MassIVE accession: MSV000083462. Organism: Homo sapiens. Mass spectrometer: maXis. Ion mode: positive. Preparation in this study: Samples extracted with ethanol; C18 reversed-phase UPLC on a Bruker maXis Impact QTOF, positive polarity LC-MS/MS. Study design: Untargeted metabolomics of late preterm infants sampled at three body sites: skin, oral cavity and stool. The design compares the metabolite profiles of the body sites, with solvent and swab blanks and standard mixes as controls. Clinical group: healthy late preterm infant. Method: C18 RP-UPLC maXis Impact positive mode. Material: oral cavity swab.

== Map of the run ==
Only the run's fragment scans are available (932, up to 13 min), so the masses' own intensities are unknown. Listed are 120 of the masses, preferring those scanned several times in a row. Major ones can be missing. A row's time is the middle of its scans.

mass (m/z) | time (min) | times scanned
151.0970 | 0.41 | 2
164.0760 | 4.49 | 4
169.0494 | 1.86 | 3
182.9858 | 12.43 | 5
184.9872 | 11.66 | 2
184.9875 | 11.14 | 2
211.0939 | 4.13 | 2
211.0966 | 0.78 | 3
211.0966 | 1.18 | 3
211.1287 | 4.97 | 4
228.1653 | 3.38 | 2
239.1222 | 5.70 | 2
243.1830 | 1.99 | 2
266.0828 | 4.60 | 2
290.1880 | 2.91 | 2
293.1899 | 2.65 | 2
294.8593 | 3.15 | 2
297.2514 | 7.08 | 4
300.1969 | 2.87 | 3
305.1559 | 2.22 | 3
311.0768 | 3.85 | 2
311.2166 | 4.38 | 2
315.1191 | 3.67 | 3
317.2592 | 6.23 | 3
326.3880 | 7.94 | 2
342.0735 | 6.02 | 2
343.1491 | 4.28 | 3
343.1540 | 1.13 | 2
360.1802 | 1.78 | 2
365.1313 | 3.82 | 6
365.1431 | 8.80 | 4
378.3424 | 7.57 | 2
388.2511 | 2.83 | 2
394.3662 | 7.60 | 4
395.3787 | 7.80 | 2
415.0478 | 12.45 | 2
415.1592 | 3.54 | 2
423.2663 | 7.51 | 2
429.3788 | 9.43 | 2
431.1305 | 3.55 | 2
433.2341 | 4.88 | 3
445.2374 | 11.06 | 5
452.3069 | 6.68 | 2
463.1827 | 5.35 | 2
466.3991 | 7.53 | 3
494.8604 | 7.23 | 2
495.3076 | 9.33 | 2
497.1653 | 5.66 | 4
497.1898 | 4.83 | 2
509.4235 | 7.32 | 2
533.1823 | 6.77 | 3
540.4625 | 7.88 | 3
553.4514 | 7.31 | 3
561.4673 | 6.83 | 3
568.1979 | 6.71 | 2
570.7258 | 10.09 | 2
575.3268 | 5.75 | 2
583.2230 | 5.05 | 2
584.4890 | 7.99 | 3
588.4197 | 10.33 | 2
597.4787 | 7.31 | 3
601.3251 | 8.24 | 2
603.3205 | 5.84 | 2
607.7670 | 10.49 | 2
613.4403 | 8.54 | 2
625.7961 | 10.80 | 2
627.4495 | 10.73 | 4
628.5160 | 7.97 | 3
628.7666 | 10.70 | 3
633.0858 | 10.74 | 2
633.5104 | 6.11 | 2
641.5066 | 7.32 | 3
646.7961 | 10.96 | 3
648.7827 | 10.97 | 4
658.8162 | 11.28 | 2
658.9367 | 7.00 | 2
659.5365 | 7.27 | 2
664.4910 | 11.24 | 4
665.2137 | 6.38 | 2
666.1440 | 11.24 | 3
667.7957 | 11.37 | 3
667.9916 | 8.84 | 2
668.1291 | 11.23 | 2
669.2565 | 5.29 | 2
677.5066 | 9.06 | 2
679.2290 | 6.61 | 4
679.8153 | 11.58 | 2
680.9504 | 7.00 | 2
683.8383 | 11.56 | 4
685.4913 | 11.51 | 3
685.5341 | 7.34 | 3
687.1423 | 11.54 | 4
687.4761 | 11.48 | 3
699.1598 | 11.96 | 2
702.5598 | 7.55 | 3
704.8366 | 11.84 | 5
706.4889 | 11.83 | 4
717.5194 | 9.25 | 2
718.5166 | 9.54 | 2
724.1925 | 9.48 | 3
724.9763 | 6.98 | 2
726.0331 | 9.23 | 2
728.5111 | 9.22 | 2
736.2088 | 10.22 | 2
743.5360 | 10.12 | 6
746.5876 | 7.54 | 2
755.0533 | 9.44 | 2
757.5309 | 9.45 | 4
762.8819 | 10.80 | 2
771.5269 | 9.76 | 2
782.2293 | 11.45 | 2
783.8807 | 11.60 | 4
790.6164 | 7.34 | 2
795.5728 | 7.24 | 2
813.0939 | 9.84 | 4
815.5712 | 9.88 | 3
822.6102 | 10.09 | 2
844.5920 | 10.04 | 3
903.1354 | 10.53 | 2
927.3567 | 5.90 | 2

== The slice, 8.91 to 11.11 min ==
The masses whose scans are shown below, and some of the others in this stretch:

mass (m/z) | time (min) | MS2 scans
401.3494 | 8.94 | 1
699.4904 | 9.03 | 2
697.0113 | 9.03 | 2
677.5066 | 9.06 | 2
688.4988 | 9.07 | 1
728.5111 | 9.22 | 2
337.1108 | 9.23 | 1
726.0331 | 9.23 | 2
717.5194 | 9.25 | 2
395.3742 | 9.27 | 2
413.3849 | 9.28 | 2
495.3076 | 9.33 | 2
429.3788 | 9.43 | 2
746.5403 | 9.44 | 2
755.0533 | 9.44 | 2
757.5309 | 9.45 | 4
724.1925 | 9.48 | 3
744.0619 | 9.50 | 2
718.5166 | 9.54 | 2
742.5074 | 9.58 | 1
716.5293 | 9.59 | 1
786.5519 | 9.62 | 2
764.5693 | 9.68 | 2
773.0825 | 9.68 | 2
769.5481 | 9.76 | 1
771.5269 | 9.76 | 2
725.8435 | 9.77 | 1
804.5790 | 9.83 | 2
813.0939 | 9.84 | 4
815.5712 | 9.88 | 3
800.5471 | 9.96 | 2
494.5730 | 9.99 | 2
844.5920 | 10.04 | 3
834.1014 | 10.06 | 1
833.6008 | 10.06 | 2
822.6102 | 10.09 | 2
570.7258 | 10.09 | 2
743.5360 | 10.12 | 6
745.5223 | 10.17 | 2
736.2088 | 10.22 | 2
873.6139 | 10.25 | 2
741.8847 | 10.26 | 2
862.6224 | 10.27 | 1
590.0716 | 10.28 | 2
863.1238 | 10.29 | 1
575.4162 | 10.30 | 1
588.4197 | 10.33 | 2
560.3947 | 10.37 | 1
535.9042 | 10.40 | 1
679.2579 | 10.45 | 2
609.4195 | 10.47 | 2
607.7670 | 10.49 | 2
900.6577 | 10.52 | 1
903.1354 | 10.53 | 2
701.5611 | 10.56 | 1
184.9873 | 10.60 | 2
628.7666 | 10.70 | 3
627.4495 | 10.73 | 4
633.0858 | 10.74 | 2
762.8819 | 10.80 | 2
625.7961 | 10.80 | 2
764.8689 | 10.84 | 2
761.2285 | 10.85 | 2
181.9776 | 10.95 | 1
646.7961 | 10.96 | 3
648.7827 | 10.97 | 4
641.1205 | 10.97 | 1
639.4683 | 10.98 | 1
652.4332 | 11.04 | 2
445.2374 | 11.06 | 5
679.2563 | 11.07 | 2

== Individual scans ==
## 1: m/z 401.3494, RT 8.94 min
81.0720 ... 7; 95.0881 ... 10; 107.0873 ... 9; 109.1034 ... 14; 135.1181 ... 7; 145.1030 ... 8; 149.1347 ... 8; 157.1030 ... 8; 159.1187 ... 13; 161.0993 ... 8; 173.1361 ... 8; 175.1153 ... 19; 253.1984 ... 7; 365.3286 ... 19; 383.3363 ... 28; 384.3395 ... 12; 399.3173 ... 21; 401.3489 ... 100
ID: Mass differences fit H2O to 383.3363, 2 H2O to 365.3286. Small ions: 135.1181 C10H15+, 107.0873 C8H11+.

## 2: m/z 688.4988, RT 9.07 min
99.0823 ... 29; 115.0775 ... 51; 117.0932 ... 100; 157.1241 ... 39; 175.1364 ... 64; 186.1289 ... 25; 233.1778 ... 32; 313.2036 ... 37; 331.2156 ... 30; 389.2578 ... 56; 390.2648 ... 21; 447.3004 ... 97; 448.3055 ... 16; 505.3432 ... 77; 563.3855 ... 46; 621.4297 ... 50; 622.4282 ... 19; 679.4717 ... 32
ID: Best ion formula, uncertain: C37H70NO10+. Another ion of the same compound would help confirm this.
Peak assignments:
- 99.0823 = C6H11O+
- 115.0775 = C6H11O2+
- 157.1241 = C9H17O2+
- 186.1289 = C13H16N+
- 313.2036 = C17H29O5+
- 389.2578 = C20H37O7+
- 447.3004 = C23H43O8+
- 505.3432 = C26H49O9+
- 563.3855 = C29H55O10+
- 622.4282 = C35H60NO8+

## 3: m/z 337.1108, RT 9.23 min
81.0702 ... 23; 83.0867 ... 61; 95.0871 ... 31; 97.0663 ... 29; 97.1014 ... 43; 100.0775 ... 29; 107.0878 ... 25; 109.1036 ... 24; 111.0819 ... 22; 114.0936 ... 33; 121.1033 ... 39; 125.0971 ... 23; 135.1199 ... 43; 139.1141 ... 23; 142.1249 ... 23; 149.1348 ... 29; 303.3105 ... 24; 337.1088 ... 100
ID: Small ions: 121.1033 C9H13+, 100.0775 C5H10NO+, 97.1014 C7H13+, 95.0871 C7H11+, 83.0867 C6H11+.

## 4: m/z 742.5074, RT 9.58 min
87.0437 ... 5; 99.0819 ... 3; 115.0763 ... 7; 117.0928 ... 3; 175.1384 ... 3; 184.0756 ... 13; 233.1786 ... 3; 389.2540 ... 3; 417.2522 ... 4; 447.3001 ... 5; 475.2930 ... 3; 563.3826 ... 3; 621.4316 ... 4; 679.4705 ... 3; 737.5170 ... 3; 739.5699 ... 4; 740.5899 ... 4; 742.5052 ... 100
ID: Small ions: 117.0928 C6H13O2+, 87.0437 C4H7O2+. Tentative formulas, best first: C40H72NO11+, score 0.11; C47H68NO6+, score 0.08.

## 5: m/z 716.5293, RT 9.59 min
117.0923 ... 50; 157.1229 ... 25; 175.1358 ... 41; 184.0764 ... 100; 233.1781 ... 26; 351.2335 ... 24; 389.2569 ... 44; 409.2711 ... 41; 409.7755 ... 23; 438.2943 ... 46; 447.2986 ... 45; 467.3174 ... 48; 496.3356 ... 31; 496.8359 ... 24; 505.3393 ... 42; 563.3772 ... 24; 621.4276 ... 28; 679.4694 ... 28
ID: Tentatively the lipid PE 34:2 (C39H74NO8P, [M+H]+). A better scan would help confirm this.
Peak assignments:
- 117.0923 = C6H13O2+
- 157.1229 = C9H17O2+
- 184.0764 = C12H10NO+
- 409.2711 = C20H42O6P+
- 438.2943 = C21H45NO6P+
- 467.3174 = C23H48O7P+
- 496.3356 = C24H51NO7P+
- 563.3772 = C29H56O8P+
- 621.4276 = C36H62O6P+

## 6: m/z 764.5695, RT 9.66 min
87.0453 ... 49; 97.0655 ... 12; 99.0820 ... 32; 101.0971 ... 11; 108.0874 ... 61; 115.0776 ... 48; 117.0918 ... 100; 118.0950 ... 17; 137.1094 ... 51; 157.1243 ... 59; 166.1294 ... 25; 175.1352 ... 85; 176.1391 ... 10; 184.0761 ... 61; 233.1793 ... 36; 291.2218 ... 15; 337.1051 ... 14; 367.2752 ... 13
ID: Tentatively the lipid PC O-36:6 (C44H78NO7P, [M+H]+). A better scan would help confirm this.
Peak assignments:
- 87.0453 = C4H7O2+
- 97.0655 = C6H9O+
- 99.0820 = C6H11O+
- 101.0971 = C6H13O+
- 117.0918 = C6H13O2+
- 157.1243 = C9H17O2+
- 184.0761 = C12H10NO+

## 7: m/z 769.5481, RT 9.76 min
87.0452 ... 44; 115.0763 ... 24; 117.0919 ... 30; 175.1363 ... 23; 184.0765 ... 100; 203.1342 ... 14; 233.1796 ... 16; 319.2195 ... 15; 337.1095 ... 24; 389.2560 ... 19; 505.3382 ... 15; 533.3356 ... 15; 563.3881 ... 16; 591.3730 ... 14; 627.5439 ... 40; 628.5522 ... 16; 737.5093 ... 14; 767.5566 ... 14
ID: Tentatively the lipid PC 34:5 (C42H74NO8P, [M+NH4]+).
Peak assignments:
- 87.0452 = C4H7O2+
- 115.0763 = C6H11O2+
- 117.0919 = C6H13O2+
- 184.0765 = C12H10NO+
- 505.3382 = C25H50N2O6P+
- 533.3356 = C26H50N2O7P+
- 591.3730 = C29H56N2O8P+

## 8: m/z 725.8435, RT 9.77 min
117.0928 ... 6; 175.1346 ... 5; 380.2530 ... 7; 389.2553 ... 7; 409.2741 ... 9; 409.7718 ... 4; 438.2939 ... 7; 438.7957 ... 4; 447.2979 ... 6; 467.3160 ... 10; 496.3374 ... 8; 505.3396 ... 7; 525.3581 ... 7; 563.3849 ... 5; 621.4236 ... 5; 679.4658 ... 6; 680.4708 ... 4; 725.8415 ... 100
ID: Small ions: 117.0928 C6H13O2+.

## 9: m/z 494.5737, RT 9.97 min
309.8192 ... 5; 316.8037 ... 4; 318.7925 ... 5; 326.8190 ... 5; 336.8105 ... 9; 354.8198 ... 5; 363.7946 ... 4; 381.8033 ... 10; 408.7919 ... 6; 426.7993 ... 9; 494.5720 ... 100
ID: Likely inorganic or metal-containing ion. A better scan would help confirm this.

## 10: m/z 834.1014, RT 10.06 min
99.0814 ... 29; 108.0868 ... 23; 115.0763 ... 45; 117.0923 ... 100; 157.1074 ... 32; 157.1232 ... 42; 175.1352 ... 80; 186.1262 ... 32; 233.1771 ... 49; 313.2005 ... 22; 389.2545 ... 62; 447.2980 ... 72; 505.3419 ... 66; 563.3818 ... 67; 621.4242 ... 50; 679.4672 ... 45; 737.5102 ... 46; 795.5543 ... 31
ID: Unknown.

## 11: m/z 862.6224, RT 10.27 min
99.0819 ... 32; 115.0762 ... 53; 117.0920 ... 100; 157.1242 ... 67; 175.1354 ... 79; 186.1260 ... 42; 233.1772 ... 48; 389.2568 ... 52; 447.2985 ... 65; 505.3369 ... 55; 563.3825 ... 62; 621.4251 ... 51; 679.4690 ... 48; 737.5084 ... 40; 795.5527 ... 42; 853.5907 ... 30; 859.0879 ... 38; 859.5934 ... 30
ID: Small ions: 157.1242 C9H17O2+.

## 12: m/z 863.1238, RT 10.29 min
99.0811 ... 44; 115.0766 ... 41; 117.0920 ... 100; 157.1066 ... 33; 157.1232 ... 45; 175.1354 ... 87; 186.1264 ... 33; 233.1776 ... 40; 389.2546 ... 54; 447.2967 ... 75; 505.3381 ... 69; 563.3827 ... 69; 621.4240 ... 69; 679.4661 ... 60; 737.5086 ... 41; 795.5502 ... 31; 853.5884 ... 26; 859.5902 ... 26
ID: No annotation.

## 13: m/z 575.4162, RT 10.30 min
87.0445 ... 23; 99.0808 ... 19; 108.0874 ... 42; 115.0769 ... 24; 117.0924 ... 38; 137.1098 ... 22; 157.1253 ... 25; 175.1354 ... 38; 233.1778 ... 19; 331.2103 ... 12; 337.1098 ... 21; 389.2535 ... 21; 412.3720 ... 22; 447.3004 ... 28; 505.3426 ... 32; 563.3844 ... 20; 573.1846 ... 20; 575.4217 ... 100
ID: Small ions: 87.0445 C4H7O2+.

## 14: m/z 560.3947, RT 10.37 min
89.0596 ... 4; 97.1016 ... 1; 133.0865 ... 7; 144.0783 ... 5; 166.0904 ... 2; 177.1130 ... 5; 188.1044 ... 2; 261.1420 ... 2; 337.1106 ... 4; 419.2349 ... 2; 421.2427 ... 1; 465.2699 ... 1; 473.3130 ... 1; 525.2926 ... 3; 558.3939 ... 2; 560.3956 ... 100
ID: Small ions: 97.1016 C7H13+, 89.0596 C4H9O2+.

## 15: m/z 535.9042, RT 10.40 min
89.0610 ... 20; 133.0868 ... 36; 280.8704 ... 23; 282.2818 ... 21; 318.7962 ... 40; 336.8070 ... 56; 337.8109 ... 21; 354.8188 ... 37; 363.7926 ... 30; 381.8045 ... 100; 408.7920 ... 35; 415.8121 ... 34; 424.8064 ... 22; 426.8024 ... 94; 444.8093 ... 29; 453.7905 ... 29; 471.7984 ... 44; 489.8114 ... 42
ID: Likely inorganic or metal-containing ion.

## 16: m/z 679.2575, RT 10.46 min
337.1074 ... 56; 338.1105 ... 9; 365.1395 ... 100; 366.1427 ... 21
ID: Tentative formulas, best first: C33H43O15+, score 0.28; C26H48O18P+, score 0.13.

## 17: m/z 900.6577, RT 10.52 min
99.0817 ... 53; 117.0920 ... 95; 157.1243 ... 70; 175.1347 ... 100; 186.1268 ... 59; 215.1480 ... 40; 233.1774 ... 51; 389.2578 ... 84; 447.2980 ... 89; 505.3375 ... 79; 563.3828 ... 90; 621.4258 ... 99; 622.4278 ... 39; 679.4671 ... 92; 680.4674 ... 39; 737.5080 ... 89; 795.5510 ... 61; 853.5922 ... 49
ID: Small ions: 157.1243 C9H17O2+.

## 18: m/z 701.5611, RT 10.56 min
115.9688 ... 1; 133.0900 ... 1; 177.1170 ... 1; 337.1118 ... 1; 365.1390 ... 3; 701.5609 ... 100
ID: Best ion formula, uncertain: C38H78NaO9+. Another ion of the same compound would help confirm this.

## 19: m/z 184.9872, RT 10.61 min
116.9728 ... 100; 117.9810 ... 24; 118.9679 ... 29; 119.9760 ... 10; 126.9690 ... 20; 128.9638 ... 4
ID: Likely inorganic or metal-containing ion.

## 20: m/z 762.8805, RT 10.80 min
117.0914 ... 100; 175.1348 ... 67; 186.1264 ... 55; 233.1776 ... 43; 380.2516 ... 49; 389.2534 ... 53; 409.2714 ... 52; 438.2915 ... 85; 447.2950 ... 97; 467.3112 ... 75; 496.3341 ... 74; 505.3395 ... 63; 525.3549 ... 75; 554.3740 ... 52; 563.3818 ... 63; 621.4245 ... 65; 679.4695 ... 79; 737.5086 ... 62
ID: No confident match or formula.

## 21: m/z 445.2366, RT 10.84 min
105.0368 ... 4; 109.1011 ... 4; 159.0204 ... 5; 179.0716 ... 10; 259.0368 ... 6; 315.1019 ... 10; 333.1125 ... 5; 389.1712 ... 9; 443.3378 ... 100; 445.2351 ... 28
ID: Best ion formula, uncertain: C20H39NaO7P+. A better scan would help confirm this. Much of the strong signal is not assigned to this ion.

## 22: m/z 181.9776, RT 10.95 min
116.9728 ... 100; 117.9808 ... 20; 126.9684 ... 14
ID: Likely inorganic or metal-containing ion.

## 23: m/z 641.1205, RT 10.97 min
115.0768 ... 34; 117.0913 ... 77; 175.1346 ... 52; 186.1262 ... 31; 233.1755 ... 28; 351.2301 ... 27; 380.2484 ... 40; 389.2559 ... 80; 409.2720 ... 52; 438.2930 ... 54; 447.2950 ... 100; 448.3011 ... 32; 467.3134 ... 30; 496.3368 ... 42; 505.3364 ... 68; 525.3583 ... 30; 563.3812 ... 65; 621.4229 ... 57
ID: No confident match or formula.

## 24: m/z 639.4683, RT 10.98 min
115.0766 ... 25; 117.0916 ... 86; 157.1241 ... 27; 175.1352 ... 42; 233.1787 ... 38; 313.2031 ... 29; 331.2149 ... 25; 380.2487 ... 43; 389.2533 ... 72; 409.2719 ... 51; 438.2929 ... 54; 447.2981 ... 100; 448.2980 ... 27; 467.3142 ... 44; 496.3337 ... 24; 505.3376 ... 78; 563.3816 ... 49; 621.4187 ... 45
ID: No confident match or formula.

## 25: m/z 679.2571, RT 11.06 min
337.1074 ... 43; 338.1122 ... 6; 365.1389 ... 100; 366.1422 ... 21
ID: Tentative formulas, best first: C33H43O15+, score 0.34; C31H44NaO15+, score 0.10.

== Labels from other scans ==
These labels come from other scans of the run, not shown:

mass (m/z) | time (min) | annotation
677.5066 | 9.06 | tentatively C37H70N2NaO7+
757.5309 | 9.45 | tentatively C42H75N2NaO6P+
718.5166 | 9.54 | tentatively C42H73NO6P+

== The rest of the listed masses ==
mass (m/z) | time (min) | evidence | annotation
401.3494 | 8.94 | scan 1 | not assigned
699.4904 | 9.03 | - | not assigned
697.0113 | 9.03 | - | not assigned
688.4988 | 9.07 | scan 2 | tentatively C37H70NO10+
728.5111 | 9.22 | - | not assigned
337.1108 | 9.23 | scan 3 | not assigned
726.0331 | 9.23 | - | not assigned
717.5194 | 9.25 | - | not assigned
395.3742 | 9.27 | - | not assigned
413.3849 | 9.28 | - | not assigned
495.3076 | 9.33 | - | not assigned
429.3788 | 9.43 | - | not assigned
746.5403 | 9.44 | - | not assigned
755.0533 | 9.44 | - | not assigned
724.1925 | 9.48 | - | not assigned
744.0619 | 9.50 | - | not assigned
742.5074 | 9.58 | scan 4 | not assigned
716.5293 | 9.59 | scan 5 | tentatively PE 34:2, C39H74NO8P [M+H]+
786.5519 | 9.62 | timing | probably [M+Na]+ of the molecule that gives 764.5693 (tentatively PC O-36:6)
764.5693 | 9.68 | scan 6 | tentatively PC O-36:6, C44H78NO7P [M+H]+
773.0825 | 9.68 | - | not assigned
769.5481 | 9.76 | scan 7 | tentatively PC 34:5, C42H74NO8P [M+NH4]+
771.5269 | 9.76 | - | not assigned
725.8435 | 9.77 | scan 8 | not assigned
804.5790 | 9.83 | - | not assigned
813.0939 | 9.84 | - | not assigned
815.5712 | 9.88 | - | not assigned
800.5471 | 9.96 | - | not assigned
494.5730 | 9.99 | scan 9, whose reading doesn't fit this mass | not assigned
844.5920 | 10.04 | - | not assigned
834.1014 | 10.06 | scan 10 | not assigned
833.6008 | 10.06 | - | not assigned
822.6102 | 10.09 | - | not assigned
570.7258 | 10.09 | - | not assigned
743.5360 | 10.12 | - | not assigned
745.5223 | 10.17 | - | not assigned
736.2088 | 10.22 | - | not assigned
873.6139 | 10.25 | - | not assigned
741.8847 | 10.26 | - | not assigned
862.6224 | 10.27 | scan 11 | not assigned
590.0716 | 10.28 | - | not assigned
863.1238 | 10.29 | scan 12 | not assigned
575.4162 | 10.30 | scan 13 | not assigned
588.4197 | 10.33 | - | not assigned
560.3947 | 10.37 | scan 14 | not assigned
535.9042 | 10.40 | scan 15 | probably an inorganic or metal-containing ion
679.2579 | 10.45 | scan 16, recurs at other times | not assigned (perhaps background, or a peak's tail)
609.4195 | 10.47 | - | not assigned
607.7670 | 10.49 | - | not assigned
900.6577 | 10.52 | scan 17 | not assigned
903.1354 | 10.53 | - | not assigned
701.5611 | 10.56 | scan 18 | tentatively C38H78NaO9+
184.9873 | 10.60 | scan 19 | probably an inorganic or metal-containing ion
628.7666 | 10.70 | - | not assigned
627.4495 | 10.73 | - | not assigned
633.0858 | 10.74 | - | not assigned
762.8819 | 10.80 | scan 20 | not assigned
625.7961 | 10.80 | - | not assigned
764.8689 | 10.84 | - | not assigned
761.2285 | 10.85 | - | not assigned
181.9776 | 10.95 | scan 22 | probably an inorganic or metal-containing ion
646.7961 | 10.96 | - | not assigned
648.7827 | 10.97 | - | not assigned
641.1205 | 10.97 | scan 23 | not assigned
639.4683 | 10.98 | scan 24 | not assigned
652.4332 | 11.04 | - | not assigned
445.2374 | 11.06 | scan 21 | tentatively C20H39NaO7P+ (the spectrum may be mixed)
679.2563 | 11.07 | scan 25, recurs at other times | not assigned (perhaps background, or a peak's tail)

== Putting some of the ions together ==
- At 9.68 min, 2 masses probably come from one molecule, tentatively PC O-36:6 (C44H78NO7P): 764.5693 [M+H]+ and 786.5519 [M+Na]+.